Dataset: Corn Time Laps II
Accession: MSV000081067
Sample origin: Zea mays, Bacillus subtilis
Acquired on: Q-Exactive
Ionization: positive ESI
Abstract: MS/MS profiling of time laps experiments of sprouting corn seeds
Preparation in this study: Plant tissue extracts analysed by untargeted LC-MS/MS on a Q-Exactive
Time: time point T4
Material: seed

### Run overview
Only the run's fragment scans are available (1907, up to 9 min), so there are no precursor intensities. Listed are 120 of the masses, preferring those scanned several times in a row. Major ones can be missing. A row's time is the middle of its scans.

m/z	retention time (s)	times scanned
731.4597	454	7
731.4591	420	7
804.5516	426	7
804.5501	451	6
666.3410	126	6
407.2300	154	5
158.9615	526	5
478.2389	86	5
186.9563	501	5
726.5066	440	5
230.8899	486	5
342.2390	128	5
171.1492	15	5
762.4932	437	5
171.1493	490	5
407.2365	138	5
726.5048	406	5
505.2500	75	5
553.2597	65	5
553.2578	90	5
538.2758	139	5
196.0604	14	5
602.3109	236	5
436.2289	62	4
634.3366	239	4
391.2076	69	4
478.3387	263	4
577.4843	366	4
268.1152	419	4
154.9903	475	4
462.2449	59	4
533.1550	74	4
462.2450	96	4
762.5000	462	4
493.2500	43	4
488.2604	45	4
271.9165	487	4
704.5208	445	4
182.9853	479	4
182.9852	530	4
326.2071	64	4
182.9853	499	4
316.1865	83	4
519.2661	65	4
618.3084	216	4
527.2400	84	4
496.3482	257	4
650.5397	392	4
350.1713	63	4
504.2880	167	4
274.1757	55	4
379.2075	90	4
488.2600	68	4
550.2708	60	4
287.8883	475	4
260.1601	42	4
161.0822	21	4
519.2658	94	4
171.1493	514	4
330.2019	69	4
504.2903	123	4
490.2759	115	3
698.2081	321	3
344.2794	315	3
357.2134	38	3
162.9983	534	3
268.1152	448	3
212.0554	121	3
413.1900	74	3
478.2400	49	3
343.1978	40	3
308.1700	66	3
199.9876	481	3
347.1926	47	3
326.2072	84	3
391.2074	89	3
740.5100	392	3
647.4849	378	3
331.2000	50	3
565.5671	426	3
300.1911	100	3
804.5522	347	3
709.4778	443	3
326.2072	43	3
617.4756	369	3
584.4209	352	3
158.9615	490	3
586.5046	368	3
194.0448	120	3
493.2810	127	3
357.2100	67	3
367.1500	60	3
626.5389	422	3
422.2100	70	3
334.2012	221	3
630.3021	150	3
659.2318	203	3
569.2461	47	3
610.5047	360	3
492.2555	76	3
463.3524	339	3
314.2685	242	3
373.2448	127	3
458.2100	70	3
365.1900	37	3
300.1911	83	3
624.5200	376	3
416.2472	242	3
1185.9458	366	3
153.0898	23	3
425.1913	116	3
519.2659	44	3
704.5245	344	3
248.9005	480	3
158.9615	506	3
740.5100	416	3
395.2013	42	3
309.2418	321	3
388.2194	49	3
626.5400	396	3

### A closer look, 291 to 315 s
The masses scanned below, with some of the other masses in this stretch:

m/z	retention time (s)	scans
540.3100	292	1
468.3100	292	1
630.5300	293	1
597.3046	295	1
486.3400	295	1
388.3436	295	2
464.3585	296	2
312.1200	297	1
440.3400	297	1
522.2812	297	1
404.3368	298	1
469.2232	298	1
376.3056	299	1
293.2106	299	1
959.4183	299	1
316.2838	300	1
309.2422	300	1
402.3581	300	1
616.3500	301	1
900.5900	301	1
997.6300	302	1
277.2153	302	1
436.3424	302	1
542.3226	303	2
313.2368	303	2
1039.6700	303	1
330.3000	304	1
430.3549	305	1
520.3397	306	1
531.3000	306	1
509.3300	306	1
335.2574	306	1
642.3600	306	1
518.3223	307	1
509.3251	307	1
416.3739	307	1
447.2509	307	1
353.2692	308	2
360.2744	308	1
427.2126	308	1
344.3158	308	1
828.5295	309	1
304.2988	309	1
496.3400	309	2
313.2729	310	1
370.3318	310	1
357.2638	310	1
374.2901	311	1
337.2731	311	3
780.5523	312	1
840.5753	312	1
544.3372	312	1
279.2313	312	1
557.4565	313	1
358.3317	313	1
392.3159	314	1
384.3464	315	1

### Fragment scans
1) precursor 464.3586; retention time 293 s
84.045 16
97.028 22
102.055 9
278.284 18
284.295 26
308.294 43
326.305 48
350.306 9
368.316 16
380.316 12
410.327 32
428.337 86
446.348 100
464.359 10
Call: Likely formula C24H49NO7 ([M+H]+, ion C24H50NO7+).

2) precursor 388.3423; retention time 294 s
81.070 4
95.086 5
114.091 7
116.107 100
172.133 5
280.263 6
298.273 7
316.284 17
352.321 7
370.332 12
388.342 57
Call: Ion formula probably C22H46NO4+.

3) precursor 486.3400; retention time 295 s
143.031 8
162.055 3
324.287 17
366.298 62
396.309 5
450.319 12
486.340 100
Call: Appears at about the same time as scan 1, and together they fit one molecule, C24H49NO7, as [M+H]+ there and [M+Na]+ here. That would make the ion C24H49NNaO7+.

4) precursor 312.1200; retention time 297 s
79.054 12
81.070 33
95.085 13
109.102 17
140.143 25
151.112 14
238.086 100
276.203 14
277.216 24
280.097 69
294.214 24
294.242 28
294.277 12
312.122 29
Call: Fragments with one fitting formula: 140.143 C9H18N+, 109.102 C8H13+, 95.085 C7H11+, 81.070 C6H9+, 79.054 C6H7+.

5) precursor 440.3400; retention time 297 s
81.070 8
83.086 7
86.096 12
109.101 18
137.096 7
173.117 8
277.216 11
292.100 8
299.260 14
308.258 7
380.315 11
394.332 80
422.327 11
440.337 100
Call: Ion formula C25H46NO5+; adduct and structure open.

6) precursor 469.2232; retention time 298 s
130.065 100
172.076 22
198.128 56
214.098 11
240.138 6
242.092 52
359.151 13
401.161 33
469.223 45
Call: Precursor loses C5H8 to 401.161. [M+H]+ of C28H28N4O3; best candidate, uncertain: 5-N-Acetylardeemin, C=CC(C)(C)C12CC3c4nc5ccccc5c(=O)n4C(C)C(=O)N3C1N(C(C)=O)c1ccccc12. Likely class: Indoles and derivatives.
Candidates for C28H28N4O3 [M+H]+, with the chance of each:
5-N-Acetylardeemin, C=CC(C)(C)C12CC3c4nc5ccccc5c(=O)n4C(C)C(=O)N3C1N(C(C)=O)c1ccccc12 0.54
other 0.46

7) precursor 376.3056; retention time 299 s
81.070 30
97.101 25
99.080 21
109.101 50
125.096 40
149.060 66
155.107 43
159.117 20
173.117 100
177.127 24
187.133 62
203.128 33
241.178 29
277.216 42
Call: Likely formula C20H38O5 ([M+NH4]+, ion C20H42NO5+). Likely class: Fatty Acyls.

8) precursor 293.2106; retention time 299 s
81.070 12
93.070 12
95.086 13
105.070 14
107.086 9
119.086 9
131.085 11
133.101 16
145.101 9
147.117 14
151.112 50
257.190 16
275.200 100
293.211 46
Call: Ion formula C18H29O3+; adduct and structure open.

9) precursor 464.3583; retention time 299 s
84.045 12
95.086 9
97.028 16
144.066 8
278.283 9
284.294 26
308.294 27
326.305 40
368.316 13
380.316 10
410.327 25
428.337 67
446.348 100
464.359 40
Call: Likely formula C24H49NO7 ([M+H]+, ion C24H50NO7+).

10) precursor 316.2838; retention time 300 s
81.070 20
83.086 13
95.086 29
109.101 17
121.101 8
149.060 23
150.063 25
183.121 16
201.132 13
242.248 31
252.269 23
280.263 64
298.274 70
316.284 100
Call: Ion formula C18H38NO3+; adduct and structure open.

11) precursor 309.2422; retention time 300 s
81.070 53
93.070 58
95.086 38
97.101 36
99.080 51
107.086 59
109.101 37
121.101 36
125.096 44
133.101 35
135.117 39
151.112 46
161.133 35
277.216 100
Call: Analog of FA 18:2;O; mass difference +12.0000, +C. That gives C19H32O3 ([M+H]+). The formula is firmer than the structure.

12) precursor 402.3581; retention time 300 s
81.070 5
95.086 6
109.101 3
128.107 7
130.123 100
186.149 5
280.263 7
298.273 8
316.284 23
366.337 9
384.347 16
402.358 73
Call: Likely formula C23H47NO4 ([M+H]+, ion C23H48NO4+).

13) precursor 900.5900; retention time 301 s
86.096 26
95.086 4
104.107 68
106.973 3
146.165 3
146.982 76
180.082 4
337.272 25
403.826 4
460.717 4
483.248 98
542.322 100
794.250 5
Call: Fragments with one fitting formula: 104.107 C5H14NO+, 86.096 C5H12N+. Commonly read as 104.107 (choline), 86.096 (leucine or isoleucine immonium), though other structures fit.

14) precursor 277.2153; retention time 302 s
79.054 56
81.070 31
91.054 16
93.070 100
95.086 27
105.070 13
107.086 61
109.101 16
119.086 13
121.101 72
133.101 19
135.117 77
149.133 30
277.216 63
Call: Ion formula C18H29O2+; adduct and structure open.

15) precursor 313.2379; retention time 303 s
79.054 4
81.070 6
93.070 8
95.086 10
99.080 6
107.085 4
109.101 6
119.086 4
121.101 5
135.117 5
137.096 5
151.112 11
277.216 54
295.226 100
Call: Level 3: related to FA 18:2;O, with +O (+15.9949 Da). Ion C18H33O4+, neutral C18H32O4. Likely change: an extra oxygen (hydroxylated or oxidized form). Treat the relationship as a lead only.

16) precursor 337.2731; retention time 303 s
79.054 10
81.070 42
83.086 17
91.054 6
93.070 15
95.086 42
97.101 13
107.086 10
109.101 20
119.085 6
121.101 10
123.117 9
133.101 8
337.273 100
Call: Ion formula C21H37O3+; adduct and structure open.

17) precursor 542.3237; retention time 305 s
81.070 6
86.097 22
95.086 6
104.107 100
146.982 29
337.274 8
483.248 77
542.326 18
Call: Likely formula C26H50NO7P ([M+Na]+, ion C26H50NNaO7P+). Likely class: Glycerophospholipids.

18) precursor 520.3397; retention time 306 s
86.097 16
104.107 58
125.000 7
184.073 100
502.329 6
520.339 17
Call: Elutes with scan 17, and together they fit one molecule, C26H50NO7P, as [M+Na]+ there and [M+H]+ here. Fragments are those of a lysophosphatidylcholine. Mass fits LPC 18:2, C26H50NO7P, as [M+H]+.

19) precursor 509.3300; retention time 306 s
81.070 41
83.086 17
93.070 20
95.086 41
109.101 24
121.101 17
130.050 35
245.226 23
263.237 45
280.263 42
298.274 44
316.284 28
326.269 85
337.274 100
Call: Fragments with one fitting formula: 130.050 C5H8NO3+, 109.101 C8H13+, 95.086 C7H11+, 93.070 C7H9+, 81.070 C6H9+.

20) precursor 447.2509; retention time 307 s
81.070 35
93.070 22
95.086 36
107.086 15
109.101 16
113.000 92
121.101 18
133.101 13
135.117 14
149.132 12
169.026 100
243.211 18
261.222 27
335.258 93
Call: Likely formula C22H39O7P ([M+H]+, ion C22H40O7P+). Likely class: Glycerophospholipids.
Candidates for C22H39O7P [M+H]+, with the chance of each:
CCC=CCC=CCC=CCCCCCCCC(=O)OCC(O)COP(=O)(O)OC (in silico) 0.11
CCC=CCC=CCC=CCCCCCCCC(=O)OC(CO)COP(=O)(O)OC (in silico) 0.04
other 0.85

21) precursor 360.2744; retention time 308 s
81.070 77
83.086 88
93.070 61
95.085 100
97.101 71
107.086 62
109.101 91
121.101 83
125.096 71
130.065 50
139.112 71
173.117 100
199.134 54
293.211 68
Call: Ion formula C19H38NO5+; adduct and structure open. Likely class: Fatty Acyls.

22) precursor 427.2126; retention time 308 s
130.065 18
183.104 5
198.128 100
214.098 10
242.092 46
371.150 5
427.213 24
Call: Fragments with one fitting formula: 130.065 C9H8N+. Commonly read as 130.065 (indole methylene), though other structures fit. Ranked ion formulas (unconfirmed): C26H27N4O2+ 0.53. Top candidate: [M+H]+ of C26H26N4O2.

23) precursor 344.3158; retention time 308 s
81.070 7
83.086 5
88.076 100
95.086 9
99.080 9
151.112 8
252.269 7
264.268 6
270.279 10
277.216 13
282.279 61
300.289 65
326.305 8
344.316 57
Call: Ion formula C20H42NO3+; adduct and structure open.

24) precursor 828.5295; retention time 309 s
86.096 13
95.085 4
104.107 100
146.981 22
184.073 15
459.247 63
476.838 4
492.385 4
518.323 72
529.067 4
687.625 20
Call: Fragments with one fitting formula: 104.107 C5H14NO+, 86.096 C5H12N+. Commonly read as 104.107 (choline), though other structures fit.

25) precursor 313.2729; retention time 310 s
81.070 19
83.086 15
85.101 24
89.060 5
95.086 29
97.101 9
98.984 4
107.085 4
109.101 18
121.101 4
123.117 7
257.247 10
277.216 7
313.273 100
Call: Ion formula C19H37O3+; adduct and structure open.

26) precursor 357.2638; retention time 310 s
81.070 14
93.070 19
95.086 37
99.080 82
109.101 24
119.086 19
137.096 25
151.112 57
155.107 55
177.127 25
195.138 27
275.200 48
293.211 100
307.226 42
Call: Likely formula C20H36O5 ([M+H]+, ion C20H37O5+).

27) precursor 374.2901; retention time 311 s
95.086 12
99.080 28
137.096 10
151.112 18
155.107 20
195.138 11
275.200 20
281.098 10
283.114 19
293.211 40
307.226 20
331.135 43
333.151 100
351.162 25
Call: Appears at about the same time as scan 26, and the two masses fit one molecule, C20H36O5, as [M+H]+ there and [M+NH4]+ here. That would make the ion C20H40NO5+.

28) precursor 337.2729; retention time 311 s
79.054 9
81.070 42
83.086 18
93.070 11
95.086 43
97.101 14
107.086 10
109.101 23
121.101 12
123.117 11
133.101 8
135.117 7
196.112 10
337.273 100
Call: A weak lead: MG 18:2, C21H38O4, [M+H-H2O]+.

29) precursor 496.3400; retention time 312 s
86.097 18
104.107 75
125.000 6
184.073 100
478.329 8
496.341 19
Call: LPC 16:0, C24H50NO7P, [M+H]+; lysophosphatidylcholine by its class-specific fragments. Branching and the place of the chain on the backbone are not determined.

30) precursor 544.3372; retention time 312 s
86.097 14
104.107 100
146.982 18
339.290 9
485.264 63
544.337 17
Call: LPC 18:1, C26H52NO7P, [M+Na]+ (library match). (lysophosphatidylcholine)

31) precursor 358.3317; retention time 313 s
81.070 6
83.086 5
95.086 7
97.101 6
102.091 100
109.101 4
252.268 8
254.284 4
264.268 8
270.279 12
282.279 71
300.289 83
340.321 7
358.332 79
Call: Likely formula C21H43NO3 ([M+H]+, ion C21H44NO3+).

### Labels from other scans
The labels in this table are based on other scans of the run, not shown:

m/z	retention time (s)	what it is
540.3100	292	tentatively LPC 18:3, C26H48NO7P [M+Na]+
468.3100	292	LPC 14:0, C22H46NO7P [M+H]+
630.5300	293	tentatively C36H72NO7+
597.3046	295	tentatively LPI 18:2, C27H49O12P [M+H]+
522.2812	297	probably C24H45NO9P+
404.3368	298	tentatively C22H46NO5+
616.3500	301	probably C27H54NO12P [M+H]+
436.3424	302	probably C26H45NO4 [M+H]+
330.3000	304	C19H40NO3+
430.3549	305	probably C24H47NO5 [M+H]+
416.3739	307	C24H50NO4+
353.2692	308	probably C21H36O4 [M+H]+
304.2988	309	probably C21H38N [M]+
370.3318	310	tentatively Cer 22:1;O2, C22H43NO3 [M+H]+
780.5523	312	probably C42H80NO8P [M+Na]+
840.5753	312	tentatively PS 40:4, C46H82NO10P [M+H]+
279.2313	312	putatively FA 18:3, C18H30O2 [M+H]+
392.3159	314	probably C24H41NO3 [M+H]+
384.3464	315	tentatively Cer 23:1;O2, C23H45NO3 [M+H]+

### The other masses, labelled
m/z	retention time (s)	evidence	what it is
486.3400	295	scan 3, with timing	probably [M+Na]+ of the molecule that gives 464.3585 (C24H49NO7)
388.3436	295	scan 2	tentatively C22H46NO4+
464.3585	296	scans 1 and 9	probably C24H49NO7 [M+H]+
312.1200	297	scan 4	unknown
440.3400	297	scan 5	C25H46NO5+
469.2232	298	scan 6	tentatively 5-N-Acetylardeemin, C28H28N4O3 [M+H]+
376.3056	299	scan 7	probably C20H38O5 [M+NH4]+
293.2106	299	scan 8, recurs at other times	C18H29O3+ (perhaps background, or a peak's tail)
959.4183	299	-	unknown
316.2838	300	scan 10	C18H38NO3+
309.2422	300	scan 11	probably C19H32O3 [M+H]+
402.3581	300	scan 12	probably C23H47NO4 [M+H]+
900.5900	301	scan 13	unknown
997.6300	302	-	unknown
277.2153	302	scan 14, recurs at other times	C18H29O2+ (perhaps background, or a peak's tail)
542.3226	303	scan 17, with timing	probably [M+Na]+ of the molecule that gives 520.3397 (LPC 18:2)
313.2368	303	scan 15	C18H33O4+
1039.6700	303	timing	probably [2M+H]+ of the molecule that gives 520.3397 (LPC 18:2)
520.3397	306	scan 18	LPC 18:2, C26H50NO7P [M+H]+
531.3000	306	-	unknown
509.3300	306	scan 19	unknown
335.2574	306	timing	probably [M+H-H2O]+ of the molecule that gives 353.2692 (C21H36O4)
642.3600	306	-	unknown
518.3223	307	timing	probably [M+Na]+ of the molecule that gives 496.3400 (LPC 16:0)
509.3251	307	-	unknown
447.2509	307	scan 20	probably C22H39O7P [M+H]+
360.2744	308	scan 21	C19H38NO5+
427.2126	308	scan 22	unknown
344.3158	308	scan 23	C20H42NO3+
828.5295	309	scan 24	unknown
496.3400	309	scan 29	LPC 16:0, C24H50NO7P [M+H]+
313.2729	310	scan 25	C19H37O3+
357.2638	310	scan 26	probably C20H36O5 [M+H]+
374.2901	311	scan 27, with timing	probably [M+NH4]+ of the molecule that gives 357.2638 (C20H36O5)
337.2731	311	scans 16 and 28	tentatively MG 18:2, C21H38O4 [M+H-H2O]+
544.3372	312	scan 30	putatively LPC 18:1, C26H52NO7P [M+Na]+
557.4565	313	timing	probably [2M+H]+ of the molecule that gives 279.2313 (putatively FA 18:3)
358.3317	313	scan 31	probably C21H43NO3 [M+H]+

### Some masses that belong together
- At 296 s, 2 masses probably come from one molecule, C24H49NO7: 464.3585 [M+H]+ and 486.3400 [M+Na]+.
- At 306 s, 3 masses probably come from one molecule, LPC 18:2 (C26H50NO7P): 520.3397 [M+H]+, 542.3226 [M+Na]+ and 1039.6700 [2M+H]+.
- At 308 s, 2 masses probably come from one molecule, C21H36O4: 353.2692 [M+H]+ and 335.2574 [M+H-H2O]+.
- At 309 s, 2 masses probably come from one molecule, LPC 16:0 (C24H50NO7P): 496.3400 [M+H]+ and 518.3223 [M+Na]+.
- At 310 s, 2 masses probably come from one molecule, C20H36O5: 357.2638 [M+H]+ and 374.2901 [M+NH4]+.
- At 312 s, 2 masses probably come from one molecule, putatively FA 18:3 (C18H30O2): 279.2313 [M+H]+ and 557.4565 [2M+H]+.